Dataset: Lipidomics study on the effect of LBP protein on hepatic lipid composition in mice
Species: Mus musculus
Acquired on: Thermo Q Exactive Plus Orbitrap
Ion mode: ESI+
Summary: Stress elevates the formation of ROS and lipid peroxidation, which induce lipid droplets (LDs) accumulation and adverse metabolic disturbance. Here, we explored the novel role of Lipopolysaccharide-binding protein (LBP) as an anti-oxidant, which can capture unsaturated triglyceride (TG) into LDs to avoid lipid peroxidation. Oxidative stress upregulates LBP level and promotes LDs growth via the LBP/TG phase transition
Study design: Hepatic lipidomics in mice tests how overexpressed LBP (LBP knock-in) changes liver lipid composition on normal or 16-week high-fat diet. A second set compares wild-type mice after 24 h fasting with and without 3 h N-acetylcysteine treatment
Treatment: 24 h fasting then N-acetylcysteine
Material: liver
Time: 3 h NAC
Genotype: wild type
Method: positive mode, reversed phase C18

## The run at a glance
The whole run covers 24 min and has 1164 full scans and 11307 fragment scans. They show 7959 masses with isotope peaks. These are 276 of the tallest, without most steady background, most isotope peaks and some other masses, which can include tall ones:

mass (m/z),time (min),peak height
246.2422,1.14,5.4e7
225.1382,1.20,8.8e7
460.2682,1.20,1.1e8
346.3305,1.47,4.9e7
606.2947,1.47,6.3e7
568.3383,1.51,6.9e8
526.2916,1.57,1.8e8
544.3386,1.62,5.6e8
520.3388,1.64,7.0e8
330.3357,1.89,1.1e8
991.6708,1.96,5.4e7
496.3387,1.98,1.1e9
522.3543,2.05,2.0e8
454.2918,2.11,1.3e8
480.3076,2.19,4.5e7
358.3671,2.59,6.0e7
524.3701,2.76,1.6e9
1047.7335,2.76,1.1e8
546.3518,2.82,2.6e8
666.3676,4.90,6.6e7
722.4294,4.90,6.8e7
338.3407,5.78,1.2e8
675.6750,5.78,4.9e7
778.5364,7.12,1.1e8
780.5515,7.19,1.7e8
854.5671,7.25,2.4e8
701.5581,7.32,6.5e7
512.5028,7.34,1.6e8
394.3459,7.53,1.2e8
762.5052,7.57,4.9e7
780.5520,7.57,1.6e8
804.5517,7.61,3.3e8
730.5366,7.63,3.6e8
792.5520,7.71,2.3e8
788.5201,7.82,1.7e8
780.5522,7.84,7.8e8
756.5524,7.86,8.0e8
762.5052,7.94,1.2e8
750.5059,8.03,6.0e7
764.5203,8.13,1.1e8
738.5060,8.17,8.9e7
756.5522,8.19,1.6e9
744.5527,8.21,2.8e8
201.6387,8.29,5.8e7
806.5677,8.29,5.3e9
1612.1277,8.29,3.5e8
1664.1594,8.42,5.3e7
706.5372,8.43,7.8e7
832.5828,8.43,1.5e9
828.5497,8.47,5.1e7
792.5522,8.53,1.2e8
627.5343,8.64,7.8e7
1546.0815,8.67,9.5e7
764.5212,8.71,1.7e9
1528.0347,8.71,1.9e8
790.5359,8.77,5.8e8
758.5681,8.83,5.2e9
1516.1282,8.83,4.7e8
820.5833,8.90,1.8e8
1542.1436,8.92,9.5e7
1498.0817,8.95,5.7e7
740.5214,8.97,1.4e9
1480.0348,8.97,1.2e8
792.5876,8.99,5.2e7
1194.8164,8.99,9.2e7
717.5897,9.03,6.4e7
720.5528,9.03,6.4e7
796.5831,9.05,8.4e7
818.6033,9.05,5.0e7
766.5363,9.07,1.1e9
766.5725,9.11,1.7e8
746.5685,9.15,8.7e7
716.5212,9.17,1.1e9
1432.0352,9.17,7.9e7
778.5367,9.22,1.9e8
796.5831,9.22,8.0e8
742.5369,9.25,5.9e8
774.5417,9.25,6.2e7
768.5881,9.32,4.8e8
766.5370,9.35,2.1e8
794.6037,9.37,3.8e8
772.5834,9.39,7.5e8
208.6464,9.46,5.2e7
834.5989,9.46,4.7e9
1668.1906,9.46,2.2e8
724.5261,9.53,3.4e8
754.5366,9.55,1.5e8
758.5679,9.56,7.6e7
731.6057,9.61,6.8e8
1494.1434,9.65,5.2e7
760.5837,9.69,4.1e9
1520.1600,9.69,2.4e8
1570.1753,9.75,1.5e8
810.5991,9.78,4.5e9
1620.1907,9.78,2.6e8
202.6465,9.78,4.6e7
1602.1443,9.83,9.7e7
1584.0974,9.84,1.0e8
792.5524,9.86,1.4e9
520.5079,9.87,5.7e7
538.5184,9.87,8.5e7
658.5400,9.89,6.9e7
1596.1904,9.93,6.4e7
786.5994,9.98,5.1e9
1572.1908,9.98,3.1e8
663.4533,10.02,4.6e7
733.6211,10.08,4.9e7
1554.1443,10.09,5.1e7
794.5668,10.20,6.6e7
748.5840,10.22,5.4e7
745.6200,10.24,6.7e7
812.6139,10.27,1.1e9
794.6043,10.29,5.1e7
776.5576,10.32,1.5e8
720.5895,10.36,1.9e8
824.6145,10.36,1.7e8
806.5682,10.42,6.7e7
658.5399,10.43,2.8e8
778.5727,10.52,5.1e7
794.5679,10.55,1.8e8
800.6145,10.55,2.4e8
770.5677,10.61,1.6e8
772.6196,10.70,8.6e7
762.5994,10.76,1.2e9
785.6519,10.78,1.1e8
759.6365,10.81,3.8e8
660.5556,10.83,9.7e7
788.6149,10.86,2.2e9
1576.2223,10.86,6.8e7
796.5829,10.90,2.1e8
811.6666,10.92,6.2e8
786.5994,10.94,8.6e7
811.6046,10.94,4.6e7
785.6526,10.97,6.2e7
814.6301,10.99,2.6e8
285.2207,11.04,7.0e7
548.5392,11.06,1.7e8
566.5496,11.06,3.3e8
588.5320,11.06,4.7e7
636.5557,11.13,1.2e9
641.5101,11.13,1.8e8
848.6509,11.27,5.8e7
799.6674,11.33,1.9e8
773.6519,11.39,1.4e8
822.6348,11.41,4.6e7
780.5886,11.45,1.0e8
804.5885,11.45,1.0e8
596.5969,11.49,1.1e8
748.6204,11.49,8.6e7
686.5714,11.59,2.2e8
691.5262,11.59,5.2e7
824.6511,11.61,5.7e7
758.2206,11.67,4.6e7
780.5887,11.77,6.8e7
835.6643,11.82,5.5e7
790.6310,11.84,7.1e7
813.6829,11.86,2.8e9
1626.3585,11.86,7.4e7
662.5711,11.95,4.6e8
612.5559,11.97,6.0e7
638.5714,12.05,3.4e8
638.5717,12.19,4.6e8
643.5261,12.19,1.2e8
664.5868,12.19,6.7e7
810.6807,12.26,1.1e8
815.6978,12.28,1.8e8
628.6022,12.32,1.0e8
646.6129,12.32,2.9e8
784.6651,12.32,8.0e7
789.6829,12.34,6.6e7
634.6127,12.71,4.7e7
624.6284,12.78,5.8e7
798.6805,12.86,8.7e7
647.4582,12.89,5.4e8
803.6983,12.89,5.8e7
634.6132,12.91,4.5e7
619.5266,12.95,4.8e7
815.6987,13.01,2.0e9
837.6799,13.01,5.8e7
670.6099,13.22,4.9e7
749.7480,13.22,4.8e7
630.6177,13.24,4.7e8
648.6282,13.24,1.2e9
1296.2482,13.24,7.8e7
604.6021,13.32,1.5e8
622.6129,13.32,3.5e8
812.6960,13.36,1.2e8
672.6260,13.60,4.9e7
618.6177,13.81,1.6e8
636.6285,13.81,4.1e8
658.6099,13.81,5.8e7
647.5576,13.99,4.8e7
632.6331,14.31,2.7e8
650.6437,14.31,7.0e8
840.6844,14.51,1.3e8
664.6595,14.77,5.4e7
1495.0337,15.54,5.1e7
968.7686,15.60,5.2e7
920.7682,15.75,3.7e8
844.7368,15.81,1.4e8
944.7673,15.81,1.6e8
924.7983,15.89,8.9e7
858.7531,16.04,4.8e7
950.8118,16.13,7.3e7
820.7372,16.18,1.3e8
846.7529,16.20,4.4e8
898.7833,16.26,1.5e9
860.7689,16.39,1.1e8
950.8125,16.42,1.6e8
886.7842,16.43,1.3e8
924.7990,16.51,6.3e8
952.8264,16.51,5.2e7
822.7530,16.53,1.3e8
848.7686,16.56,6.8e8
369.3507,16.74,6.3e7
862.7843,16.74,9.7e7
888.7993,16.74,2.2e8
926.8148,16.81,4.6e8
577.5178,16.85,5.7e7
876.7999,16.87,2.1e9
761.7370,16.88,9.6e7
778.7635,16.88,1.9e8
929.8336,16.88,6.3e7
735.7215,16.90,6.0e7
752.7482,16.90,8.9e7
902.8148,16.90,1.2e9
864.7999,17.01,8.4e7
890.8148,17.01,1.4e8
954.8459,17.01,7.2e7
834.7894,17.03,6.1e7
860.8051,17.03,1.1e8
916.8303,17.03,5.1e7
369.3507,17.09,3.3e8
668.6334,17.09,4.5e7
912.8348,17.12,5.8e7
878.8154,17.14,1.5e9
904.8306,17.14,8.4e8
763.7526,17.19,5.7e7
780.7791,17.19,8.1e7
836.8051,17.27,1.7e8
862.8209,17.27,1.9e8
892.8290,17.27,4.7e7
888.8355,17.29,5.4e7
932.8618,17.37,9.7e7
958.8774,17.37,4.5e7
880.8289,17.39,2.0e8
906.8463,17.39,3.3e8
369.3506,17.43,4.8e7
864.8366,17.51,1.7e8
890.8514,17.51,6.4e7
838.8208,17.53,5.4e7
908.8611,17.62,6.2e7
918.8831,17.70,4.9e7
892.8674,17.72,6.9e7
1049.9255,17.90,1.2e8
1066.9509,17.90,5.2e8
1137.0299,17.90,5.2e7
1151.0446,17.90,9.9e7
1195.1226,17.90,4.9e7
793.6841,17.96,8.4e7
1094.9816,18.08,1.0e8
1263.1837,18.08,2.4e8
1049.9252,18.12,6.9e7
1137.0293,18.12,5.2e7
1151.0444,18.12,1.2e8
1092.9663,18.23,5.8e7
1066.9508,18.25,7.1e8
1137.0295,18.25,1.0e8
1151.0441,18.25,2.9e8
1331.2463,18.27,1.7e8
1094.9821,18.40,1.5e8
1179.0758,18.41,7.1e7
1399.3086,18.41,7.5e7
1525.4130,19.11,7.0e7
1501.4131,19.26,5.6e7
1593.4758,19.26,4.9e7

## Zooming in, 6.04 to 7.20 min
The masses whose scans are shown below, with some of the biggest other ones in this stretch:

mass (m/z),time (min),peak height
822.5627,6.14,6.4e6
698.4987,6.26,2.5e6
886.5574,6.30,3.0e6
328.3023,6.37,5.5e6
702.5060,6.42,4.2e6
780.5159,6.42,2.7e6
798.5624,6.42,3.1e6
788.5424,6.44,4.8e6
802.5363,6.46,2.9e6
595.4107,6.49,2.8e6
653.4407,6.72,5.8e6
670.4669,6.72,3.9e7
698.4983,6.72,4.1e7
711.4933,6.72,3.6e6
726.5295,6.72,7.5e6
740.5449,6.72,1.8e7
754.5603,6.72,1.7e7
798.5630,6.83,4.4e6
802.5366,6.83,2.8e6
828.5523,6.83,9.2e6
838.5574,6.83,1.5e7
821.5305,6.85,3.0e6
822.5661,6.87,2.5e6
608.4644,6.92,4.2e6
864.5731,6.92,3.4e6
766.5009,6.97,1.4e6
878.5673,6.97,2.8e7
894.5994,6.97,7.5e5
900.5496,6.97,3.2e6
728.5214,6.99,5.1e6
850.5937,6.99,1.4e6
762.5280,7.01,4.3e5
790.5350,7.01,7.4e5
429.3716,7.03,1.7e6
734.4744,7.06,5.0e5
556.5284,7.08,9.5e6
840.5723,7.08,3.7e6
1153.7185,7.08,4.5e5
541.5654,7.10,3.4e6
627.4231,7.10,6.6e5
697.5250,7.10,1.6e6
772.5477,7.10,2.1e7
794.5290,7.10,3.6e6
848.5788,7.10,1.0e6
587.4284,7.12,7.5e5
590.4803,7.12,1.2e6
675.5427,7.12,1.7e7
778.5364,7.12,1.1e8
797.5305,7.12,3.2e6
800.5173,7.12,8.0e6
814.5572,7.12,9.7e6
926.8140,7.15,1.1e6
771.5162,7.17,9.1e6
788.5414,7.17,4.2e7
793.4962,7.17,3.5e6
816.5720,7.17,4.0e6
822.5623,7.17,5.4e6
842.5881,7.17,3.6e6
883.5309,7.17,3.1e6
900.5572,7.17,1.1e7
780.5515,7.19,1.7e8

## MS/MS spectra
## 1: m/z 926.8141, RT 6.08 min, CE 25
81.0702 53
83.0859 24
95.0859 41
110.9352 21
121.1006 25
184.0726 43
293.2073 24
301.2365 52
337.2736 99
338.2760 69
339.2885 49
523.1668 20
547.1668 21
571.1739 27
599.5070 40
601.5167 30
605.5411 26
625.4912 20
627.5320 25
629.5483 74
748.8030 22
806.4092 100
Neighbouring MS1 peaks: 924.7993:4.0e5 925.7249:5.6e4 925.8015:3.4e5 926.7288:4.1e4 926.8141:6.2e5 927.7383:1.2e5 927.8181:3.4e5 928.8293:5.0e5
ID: Level 4: C59H108NO6+.
Assigned peaks: 605.5411 C38H71NO4+•; 599.5070 C39H67O4+; 339.2885 C21H39O3+; 337.2736 C21H37O3+; 121.1006 C9H13+; 95.0859 C7H11+; 83.0859 C6H11+; 81.0702 C6H9+

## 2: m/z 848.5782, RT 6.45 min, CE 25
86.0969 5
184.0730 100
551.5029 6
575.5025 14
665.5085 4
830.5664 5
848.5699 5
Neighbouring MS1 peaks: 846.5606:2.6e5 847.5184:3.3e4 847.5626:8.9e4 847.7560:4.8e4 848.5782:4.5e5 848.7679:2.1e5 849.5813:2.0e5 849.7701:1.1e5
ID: Likely formula C48H82NO9P ([M+H]+, ion C48H83NO9P+). Confidence 0.89.
Assigned peaks: 665.5085 C43H70O3P+; 575.5025 C37H67O4+; 551.5029 C35H67O4+; 184.0730 C5H15NO4P+; 86.0969 C5H12N+

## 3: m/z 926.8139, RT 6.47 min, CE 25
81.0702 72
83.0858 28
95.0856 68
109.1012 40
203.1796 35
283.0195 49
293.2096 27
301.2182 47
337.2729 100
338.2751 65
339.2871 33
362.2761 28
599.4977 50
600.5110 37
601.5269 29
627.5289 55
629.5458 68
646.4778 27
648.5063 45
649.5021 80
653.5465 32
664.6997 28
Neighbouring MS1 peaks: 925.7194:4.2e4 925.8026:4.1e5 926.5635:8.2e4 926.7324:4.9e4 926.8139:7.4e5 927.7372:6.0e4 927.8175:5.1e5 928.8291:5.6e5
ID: Composition C59H108NO6+; not identified further. A better scan would help confirm this.

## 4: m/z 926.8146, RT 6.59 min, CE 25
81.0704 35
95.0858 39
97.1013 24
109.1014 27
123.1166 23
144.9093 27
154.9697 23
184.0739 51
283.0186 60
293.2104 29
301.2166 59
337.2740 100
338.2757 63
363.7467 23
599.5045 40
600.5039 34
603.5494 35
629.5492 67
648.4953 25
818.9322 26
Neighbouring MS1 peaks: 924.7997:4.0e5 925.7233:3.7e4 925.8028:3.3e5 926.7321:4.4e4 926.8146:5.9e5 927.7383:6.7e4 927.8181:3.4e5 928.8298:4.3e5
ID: Lipid: TG 56:5 (C59H104O6, [M+NH4]+).
Assigned peaks: 629.5492 C41H73O4+; 599.5045 C39H67O4+; 337.2740 C21H37O3+; 301.2166 C20H29O2+; 293.2104 C18H29O3+; 123.1166 C9H15+; 109.1014 C8H13+; 97.1013 C7H13+; 95.0858 C7H11+; 81.0704 C6H9+

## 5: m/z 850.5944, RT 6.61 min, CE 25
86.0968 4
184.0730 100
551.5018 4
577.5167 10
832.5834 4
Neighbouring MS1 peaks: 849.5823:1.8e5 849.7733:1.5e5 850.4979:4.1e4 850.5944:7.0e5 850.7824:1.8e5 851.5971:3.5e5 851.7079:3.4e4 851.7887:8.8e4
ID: Likely formula C48H84NO9P ([M+H]+, ion C48H85NO9P+). Confidence 0.88.
Assigned peaks: 832.5834 C48H83NO8P+ (H2O lost); 184.0730 C5H15NO4P+

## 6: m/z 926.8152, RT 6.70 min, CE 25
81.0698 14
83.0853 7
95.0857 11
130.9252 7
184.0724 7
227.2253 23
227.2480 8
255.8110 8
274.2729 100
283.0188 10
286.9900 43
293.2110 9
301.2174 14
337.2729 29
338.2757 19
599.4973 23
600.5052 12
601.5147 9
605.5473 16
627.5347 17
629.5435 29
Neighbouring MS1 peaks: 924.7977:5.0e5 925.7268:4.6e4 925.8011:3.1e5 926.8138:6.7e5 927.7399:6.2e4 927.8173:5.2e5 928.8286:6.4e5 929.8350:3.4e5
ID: Composition C59H108NO6+; not identified further.

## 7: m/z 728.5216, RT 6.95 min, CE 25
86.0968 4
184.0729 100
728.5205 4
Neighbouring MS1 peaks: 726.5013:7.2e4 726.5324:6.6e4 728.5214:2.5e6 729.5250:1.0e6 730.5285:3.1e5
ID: [M+H]+ of PC 32:3, C40H74NO8P. Confidence 0.97.
Assigned peaks: 728.5205 precursor; 184.0729 C5H15NO4P+

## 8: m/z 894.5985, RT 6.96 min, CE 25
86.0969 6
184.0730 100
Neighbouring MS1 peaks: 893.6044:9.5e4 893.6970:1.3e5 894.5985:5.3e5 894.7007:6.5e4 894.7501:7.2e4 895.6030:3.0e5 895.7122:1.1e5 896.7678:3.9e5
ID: Formula only (level 4): ion C53H85NO8P+; adduct uncertain.
Assigned peaks: 184.0730 C5H15NO4P+; 86.0969 C5H12N+

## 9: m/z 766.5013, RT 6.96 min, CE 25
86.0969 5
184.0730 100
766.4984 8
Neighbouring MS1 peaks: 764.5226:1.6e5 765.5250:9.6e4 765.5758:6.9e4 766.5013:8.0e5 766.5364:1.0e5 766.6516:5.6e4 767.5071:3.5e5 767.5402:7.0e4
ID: A weak lead: PC 34:6;O, C42H72NO9P, [M+H]+. Confidence 0.66.
Assigned peaks: 766.4984 precursor; 184.0730 C5H15NO4P+; 86.0969 C5H12N+

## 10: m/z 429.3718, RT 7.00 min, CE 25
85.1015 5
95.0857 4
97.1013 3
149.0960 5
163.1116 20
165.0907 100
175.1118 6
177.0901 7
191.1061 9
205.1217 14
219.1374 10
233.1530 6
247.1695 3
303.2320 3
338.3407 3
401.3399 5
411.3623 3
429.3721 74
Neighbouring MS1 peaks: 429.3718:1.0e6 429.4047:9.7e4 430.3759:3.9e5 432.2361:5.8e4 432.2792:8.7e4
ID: Composition C29H49O2+; not identified further. Confidence 0.98.
Assigned peaks: 429.3721 precursor; 233.1530 C15H21O2+; 219.1374 C14H19O2+; 191.1061 C12H15O2+; 175.1118 C12H15O+; 165.0907 C10H13O2+; 163.1116 C11H15O+; 149.0960 C10H13O+; 85.1015 C6H13+

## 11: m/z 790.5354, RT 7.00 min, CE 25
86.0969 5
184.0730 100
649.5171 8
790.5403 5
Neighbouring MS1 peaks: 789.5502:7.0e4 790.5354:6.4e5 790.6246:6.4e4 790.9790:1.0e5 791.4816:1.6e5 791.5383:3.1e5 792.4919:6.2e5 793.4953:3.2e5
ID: Composition C45H77NO8P+; not identified further. Confidence 1.00. Likely class: Glycerophospholipids.
Assigned peaks: 790.5403 precursor; 184.0730 C5H15NO4P+; 86.0969 C5H12N+

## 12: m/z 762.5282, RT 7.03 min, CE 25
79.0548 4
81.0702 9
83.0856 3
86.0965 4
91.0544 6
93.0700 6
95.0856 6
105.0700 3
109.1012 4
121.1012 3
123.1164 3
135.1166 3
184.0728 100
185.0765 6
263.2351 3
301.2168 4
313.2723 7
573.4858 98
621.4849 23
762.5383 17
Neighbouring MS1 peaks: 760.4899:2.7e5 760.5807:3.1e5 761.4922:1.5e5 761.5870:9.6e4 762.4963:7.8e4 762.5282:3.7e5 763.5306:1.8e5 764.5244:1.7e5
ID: Composition C40H77NO10P+; not identified further. Confidence 0.93. Likely class: Glycerophospholipids.
Assigned peaks: 762.5383 precursor; 621.4849 C34H70O7P+; 184.0728 C5H15NO4P+; 95.0856 C7H11+; 93.0700 C7H9+; 91.0544 C7H7+; 81.0702 C6H9+

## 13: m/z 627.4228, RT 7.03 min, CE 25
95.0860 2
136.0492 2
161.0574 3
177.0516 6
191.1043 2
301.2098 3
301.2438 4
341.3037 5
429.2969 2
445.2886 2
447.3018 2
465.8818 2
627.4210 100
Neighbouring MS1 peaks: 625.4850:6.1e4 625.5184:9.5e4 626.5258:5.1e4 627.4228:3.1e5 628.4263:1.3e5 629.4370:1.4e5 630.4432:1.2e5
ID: Ion formula probably C36H60NaO7+. Another ion of the same compound would help confirm this.

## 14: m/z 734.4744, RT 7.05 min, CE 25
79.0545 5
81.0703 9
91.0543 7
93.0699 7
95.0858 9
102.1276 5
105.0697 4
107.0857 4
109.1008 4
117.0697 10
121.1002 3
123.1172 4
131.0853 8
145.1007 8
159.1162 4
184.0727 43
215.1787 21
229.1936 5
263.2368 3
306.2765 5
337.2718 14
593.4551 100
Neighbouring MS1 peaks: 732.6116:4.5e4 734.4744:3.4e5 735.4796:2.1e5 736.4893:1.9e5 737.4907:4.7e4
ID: Composition C41H69NO8P+; not identified further.

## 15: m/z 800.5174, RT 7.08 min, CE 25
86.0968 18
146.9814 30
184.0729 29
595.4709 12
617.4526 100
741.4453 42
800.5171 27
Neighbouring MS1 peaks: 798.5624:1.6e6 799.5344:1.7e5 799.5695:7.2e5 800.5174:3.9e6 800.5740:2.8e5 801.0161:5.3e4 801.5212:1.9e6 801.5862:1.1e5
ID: Likely formula C44H76NO8P ([M+Na]+, ion C44H76NNaO8P+). Confidence 0.92.
Assigned peaks: 800.5171 precursor; 741.4453 C41H67NaO8P+ (C3H9N lost); 146.9814 C2H5NaO4P+; 86.0968 C5H12N+

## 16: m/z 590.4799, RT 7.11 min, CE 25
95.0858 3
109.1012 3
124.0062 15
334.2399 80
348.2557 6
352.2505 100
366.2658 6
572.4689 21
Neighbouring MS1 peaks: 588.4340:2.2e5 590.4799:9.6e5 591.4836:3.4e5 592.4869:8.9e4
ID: Composition C33H68NO5S+; not identified further.

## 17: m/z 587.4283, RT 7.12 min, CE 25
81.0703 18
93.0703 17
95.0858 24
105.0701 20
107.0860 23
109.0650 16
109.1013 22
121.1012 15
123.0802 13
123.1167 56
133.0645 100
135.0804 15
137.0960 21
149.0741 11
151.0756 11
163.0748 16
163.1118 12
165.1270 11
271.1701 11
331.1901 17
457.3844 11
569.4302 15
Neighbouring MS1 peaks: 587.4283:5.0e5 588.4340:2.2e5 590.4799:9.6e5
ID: Composition C36H59O6+; not identified further. Confidence 0.92.
Assigned peaks: 457.3844 C34H49+; 331.1901 C20H27O4+; 271.1701 C18H23O2+; 165.1270 C11H17O+; 163.1118 C11H15O+; 163.0748 C10H11O2+; 151.0756 C9H11O2+; 137.0960 C9H13O+; 135.0804 C9H11O+; 133.0645 C9H9O+; 123.1167 C9H15+; 123.0802 C8H11O+; 121.1012 C9H13+; 109.1013 C8H13+; 109.0650 C7H9O+; 107.0860 C8H11+; 105.0701 C8H9+; 95.0858 C7H11+; 93.0703 C7H9+; 81.0703 C6H9+

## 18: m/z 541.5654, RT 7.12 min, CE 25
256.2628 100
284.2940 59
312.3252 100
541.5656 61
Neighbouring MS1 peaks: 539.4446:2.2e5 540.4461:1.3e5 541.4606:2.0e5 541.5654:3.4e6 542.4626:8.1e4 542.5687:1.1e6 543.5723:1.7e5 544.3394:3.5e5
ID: Candidate ion formulas, none certain: C34H73N2O2+ 0.74. Top candidate: [M+H]+ of C34H72N2O2. If C34H73N2O2+: assigned product ions: 312.3252 C20H42NO+, 284.2940 C18H38NO+, 256.2628 C16H34NO+.

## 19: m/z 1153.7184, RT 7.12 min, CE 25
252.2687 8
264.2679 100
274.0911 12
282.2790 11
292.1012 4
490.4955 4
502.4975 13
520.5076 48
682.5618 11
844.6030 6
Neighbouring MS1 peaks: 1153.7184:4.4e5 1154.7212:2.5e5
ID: Tentatively GM3 d18:1/16:0, CCCCCCCCCCCCCC=CC(O)C(COC1OC(CO)C(OC2OC(CO)C(O)C(OC3(C(=O)O)CC(O)C(NC(C)=O)C(C(O)C(O)CO)O3)C2O)C(O)C1O)NC(=O)CCCCCCCCCCCCCCC or a related isomer (C57H104N2O21, [M+H]+). Confidence 0.58.
Assigned peaks: 844.6030 C42H86NO15+; 682.5618 C40H76NO7+; 502.4975 C34H64NO+; 282.2790 C18H36NO+; 264.2679 C18H34N+; 252.2687 C17H34N+

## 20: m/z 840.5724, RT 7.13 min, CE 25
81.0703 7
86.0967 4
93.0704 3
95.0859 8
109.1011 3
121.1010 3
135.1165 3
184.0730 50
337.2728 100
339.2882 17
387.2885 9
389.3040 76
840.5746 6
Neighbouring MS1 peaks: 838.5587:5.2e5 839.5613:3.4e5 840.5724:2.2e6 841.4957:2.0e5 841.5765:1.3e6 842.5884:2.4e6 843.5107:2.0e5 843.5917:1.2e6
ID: Likely formula C46H82NO10P ([M+H]+, ion C46H83NO10P+). Confidence 0.97. Likely class: Glycerophospholipids.
Assigned peaks: 840.5746 precursor; 389.3040 C25H41O3+; 387.2885 C25H39O3+; 337.2728 C21H37O3+; 184.0730 C5H15NO4P+; 95.0859 C7H11+; 81.0703 C6H9+

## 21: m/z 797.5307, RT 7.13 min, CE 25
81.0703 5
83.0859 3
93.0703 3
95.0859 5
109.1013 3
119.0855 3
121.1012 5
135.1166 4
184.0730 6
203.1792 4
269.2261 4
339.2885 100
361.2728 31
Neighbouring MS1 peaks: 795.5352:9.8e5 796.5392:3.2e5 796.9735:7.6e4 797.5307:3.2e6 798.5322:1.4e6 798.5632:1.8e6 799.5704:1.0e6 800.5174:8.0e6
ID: Likely formula C44H77O10P ([M+H]+, ion C44H78O10P+). Confidence 0.92.
Assigned peaks: 361.2728 C23H37O3+; 339.2885 C21H39O3+; 269.2261 C20H29+; 203.1792 C15H23+; 121.1012 C9H13+; 95.0859 C7H11+; 81.0703 C6H9+

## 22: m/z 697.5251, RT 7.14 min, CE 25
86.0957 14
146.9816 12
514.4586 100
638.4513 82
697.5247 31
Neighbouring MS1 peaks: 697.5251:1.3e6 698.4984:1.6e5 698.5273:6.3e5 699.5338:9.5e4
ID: [M+Na]+ of SM 32:1;O2, C37H75N2O6P. Confidence 0.97.
Assigned peaks: 697.5247 precursor; 638.4513 C34H66NNaO6P+ (C3H9N lost); 514.4586 C32H61NNaO2+; 146.9816 C2H5NaO4P+; 86.0957 C5H12N+

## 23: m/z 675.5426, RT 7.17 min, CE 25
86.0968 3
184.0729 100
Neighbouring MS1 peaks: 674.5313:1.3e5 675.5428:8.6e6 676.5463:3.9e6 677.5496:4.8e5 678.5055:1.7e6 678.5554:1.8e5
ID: Elutes with scan 22, and the two masses fit one molecule, C37H75N2O6P, as [M+Na]+ there and [M+H]+ here. So this ion is probably C37H76N2O6P+.
Assigned peaks: 184.0729 C5H15NO4P+

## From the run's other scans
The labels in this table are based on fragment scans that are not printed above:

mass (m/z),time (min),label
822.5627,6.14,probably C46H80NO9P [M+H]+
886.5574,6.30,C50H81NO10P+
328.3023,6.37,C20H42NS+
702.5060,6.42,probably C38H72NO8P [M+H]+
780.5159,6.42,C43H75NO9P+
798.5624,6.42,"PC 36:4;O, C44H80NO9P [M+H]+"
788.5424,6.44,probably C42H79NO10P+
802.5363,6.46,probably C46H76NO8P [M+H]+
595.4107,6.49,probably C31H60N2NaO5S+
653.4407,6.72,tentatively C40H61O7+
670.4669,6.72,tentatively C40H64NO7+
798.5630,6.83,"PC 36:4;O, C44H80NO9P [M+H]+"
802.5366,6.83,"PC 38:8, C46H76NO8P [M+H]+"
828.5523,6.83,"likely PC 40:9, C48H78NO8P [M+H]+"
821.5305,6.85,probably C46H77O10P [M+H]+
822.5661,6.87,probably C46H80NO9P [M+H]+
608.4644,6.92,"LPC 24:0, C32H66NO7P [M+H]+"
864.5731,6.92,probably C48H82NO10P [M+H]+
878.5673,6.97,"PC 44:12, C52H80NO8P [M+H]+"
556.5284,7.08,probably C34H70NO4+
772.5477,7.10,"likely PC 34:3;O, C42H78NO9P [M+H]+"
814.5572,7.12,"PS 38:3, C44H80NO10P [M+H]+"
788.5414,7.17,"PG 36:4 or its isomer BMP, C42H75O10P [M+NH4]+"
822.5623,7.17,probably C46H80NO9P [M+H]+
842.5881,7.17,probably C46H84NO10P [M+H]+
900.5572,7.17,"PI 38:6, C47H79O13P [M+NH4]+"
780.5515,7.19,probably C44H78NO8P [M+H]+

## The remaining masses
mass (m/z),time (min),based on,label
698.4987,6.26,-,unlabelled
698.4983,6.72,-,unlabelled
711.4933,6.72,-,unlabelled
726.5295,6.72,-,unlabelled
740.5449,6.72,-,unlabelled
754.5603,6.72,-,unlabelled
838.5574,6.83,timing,probably [M+NH4]+ of the molecule that gives 821.5305 (C46H77O10P)
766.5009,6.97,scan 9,"tentatively PC 34:6;O, C42H72NO9P [M+H]+"
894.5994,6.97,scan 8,C53H85NO8P+
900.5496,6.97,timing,probably [M+Na]+ of the molecule that gives 878.5673 (PC 44:12)
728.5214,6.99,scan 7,"PC 32:3, C40H74NO8P [M+H]+"
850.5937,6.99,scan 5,probably C48H84NO9P [M+H]+
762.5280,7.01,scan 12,C40H77NO10P+
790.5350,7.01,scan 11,C45H77NO8P+
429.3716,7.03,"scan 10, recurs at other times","C29H49O2+ (perhaps background, or a peak's tail)"
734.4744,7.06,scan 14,probably C41H69NO8P+
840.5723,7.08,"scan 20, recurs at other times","probably C46H82NO10P [M+H]+ (perhaps background, or a peak's tail)"
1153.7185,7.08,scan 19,"tentatively GM3 d18:1/16:0 or an isomer, C57H104N2O21 [M+H]+"
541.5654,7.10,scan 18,unlabelled
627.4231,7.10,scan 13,tentatively C36H60NaO7+
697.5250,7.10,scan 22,"SM 32:1;O2, C37H75N2O6P [M+Na]+"
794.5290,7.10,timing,probably [M+Na]+ of the molecule that gives 772.5477 (likely PC 34:3;O)
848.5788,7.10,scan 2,probably C48H82NO9P [M+H]+
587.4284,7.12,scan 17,C36H59O6+
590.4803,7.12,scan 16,probably C33H68NO5S+
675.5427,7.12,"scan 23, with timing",probably [M+H]+ of the molecule that gives 697.5250 (SM 32:1;O2)
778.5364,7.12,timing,probably [M+H]+ of the molecule that gives 800.5173 (C44H76NO8P)
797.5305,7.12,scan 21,probably C44H77O10P [M+H]+
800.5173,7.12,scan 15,probably C44H76NO8P [M+Na]+
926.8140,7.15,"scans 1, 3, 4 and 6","TG 56:5, C59H104O6 [M+NH4]+"
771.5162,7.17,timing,probably [M+H]+ of the molecule that gives 788.5414 (PG 36:4 or its isomer BMP)
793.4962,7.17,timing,probably [M+Na]+ of the molecule that gives 788.5414 (PG 36:4 or its isomer BMP)
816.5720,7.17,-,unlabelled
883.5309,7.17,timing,probably [M+H]+ of the molecule that gives 900.5572 (PI 38:6)

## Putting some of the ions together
- At 6.85 min, 2 masses probably come from one molecule, C46H77O10P: 821.5305 [M+H]+ and 838.5574 [M+NH4]+.
- At 6.97 min, 2 masses probably come from one molecule, PC 44:12 (C52H80NO8P): 878.5673 [M+H]+ and 900.5496 [M+Na]+.
- At 7.10 min, 2 masses probably come from one molecule, SM 32:1;O2 (C37H75N2O6P): 697.5250 [M+Na]+ and 675.5427 [M+H]+.
- At 7.10 min, 2 masses probably come from one molecule, likely PC 34:3;O (C42H78NO9P): 772.5477 [M+H]+ and 794.5290 [M+Na]+.
- At 7.12 min, 2 masses probably come from one molecule, C44H76NO8P: 800.5173 [M+Na]+ and 778.5364 [M+H]+.
- At 7.17 min, 3 masses probably come from one molecule, PG 36:4 or its isomer BMP (C42H75O10P): 788.5414 [M+NH4]+, 771.5162 [M+H]+ and 793.4962 [M+Na]+.
- At 7.17 min, 2 masses probably come from one molecule, PI 38:6 (C47H79O13P): 900.5572 [M+NH4]+ and 883.5309 [M+H]+.